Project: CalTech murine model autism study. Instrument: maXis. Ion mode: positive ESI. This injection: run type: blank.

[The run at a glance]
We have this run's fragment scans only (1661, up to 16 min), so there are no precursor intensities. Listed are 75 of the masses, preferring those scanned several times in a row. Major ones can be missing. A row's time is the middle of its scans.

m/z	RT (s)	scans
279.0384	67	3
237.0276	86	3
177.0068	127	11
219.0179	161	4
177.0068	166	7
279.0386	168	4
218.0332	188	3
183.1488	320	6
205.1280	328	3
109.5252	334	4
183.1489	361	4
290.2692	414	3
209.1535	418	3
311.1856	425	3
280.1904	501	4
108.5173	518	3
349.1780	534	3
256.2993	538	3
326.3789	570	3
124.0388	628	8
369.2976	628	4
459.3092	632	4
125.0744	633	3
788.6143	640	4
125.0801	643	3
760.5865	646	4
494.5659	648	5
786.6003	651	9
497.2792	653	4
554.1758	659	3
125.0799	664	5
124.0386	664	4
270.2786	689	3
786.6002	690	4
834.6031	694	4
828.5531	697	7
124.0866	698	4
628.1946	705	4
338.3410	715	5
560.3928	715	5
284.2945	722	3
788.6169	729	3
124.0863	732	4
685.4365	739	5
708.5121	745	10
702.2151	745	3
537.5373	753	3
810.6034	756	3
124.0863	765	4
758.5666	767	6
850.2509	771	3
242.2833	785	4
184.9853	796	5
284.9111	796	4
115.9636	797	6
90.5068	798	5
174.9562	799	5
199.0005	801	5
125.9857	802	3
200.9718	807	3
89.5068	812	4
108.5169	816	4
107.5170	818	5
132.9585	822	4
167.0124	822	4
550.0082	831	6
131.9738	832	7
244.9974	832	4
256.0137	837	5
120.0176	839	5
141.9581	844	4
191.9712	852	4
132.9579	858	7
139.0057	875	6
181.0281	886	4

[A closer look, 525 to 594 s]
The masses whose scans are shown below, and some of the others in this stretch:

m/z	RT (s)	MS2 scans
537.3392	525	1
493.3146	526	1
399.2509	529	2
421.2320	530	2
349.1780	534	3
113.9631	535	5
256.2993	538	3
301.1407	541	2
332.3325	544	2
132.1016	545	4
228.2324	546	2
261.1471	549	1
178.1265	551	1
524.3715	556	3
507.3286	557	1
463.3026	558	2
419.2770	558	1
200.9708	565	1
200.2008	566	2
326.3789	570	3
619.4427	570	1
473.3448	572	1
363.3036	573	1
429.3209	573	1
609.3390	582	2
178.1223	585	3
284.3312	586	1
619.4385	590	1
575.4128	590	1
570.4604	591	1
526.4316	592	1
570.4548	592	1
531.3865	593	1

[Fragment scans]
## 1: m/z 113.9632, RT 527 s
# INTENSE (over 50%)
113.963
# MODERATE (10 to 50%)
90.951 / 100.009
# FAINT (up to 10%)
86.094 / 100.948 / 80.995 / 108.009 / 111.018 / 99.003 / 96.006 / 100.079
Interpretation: Likely inorganic or metal-containing ion. A better scan would help confirm this. Confidence 0.71.

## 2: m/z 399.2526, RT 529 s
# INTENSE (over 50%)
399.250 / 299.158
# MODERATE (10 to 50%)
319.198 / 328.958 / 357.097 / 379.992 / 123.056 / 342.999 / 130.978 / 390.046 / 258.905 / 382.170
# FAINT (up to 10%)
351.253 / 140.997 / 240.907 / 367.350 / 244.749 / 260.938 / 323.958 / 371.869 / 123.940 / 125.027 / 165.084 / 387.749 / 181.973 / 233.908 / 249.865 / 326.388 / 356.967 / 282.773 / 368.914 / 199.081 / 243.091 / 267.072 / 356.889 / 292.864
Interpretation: Tentative composition C18H40O7P+. A better scan would help confirm this. Much of the strong signal is not assigned to this ion.

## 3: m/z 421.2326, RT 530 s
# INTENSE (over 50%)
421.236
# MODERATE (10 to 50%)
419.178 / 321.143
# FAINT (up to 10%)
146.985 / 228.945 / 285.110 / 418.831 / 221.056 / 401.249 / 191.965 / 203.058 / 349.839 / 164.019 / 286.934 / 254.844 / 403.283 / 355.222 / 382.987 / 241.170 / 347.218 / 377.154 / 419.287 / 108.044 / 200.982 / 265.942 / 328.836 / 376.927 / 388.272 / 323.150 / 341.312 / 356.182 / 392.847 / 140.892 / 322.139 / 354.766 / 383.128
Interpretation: Tentative composition C18H39NaO7P+.

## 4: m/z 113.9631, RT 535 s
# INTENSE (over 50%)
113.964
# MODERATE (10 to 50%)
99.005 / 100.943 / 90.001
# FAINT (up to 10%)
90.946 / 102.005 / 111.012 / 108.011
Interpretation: Probably not a sample metabolite as such: iron adduct ion, FeC2H4NO+. A better scan would help confirm this. Confidence 0.88.

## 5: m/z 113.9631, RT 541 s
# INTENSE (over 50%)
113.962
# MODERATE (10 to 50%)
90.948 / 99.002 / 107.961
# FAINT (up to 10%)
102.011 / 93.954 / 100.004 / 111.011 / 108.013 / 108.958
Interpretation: Probably not a sample metabolite as such: iron adduct ion, FeC2H4NO+. A better scan would help confirm this. Confidence 0.88.

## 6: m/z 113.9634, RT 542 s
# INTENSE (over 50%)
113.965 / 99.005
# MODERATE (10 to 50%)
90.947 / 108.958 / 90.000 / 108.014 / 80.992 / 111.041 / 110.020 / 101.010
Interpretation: Probably not a sample metabolite as such: iron adduct ion, FeC2H4NO+. A better scan would help confirm this. Confidence 0.83.

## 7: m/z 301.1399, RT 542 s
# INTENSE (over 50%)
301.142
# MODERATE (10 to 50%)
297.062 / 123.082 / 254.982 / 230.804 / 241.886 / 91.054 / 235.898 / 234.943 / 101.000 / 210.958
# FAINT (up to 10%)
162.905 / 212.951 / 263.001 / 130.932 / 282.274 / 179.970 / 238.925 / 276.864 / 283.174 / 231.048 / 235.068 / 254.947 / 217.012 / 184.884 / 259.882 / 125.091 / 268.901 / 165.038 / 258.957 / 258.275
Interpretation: Tentative composition C16H22NaO4+. Another ion of the same compound would help confirm this.

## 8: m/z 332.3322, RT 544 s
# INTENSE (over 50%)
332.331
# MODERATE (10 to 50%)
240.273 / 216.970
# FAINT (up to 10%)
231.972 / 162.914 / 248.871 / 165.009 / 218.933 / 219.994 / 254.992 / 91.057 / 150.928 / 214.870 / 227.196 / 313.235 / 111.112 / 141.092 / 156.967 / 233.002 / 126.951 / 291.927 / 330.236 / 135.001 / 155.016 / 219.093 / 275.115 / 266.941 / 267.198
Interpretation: Tentative composition C23H42N+.

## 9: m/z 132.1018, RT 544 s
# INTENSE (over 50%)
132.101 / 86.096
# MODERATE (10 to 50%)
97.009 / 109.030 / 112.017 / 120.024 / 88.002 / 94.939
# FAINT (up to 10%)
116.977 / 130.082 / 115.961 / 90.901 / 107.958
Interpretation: Composition C6H14NO2+; not identified further. A better scan would help confirm this.

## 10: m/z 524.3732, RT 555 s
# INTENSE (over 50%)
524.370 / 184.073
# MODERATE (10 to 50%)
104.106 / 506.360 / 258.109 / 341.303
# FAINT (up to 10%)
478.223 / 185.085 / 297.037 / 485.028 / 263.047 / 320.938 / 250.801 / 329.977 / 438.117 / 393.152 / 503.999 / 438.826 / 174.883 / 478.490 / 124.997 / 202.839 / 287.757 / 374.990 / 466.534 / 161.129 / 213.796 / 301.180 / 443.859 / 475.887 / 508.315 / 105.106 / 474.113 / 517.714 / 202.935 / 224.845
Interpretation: [M+H]+ of LPC 18:0, C26H54NO7P (rule-based lipid annotation).
Fragment ions:
  104.106 C5H14NO+
  184.073 C5H15NO4P+
  258.109 C8H21NO6P+
  341.303 C21H41O3+ (C5H14NO4P lost)
  506.360 C26H53NO6P+ (H2O lost)
  524.370 C26H55NO7P+ (precursor)

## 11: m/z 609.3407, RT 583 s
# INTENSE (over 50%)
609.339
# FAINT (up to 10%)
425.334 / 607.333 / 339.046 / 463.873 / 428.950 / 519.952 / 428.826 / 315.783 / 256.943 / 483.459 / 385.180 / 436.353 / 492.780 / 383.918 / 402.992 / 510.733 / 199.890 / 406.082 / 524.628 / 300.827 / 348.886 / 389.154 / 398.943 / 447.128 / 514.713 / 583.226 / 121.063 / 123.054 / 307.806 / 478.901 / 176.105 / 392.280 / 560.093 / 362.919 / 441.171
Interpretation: Composition C34H50NaO8+; not identified further. Another ion of the same compound would help confirm this.

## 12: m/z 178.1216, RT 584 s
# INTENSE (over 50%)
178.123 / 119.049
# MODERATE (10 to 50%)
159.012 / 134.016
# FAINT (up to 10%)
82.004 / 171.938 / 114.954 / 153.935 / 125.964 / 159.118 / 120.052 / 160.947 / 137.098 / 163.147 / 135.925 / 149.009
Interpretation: Composition C11H16NO+; not identified further. A better scan would help confirm this.

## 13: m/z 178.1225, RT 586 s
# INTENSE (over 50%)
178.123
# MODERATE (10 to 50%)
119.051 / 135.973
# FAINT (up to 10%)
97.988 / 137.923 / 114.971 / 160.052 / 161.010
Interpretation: Tentative composition C11H16NO+. A better scan would help confirm this.

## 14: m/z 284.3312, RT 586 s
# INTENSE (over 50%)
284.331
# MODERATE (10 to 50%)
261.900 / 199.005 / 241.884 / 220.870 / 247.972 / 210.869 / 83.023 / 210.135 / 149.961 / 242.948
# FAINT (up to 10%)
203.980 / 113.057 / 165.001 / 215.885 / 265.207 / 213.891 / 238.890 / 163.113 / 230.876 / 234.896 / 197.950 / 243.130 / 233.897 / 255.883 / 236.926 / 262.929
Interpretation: Tentative composition C19H42N+. Much of the strong signal is not assigned to this ion.

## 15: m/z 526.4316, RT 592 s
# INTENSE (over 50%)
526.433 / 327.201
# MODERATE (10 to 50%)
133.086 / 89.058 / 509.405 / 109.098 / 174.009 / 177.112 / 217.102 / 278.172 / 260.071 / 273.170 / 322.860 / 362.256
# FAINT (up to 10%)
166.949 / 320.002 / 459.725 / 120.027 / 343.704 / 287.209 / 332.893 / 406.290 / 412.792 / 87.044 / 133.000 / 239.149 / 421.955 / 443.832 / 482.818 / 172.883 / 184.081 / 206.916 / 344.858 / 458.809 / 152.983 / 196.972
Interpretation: Tentative composition C27H60NO8+. This spectrum alone may not be enough to confirm it. Confidence 0.65.
Fragment ions:
  87.044 C4H7O2+
  184.081 C5H14NO6+
  239.149 C10H23O6+
  273.170 C14H25O5+
  327.201 C14H31O8+ (C13H29N lost)
  509.405 C27H57O8+ (NH3 lost)
  526.433 C27H60NO8+ (precursor)

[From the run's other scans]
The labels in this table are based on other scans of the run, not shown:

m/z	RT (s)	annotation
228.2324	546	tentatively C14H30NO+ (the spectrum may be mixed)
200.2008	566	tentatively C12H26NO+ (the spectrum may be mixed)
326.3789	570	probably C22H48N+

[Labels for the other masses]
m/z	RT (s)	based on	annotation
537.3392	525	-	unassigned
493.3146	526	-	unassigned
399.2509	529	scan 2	tentatively C18H40O7P+ (the spectrum may be mixed)
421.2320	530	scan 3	tentatively C18H39NaO7P+
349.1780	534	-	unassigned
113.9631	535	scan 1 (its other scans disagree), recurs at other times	probably an inorganic or metal-containing ion (perhaps background, or a peak's tail)
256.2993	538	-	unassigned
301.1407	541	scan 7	tentatively C16H22NaO4+
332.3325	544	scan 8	tentatively C23H42N+
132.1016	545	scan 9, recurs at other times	probably C6H14NO2+ (perhaps background, or a peak's tail)
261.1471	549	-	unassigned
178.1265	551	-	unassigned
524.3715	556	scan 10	LPC 18:0, C26H54NO7P [M+H]+
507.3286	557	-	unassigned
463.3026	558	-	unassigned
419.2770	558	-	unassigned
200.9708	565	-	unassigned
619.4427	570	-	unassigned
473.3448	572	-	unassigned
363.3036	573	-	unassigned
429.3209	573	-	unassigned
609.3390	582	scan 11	probably C34H50NaO8+
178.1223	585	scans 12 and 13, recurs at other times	probably C11H16NO+ (perhaps background, or a peak's tail)
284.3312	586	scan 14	tentatively C19H42N+ (the spectrum may be mixed)
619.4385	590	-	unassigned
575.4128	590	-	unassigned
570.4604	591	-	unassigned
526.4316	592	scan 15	tentatively C27H60NO8+
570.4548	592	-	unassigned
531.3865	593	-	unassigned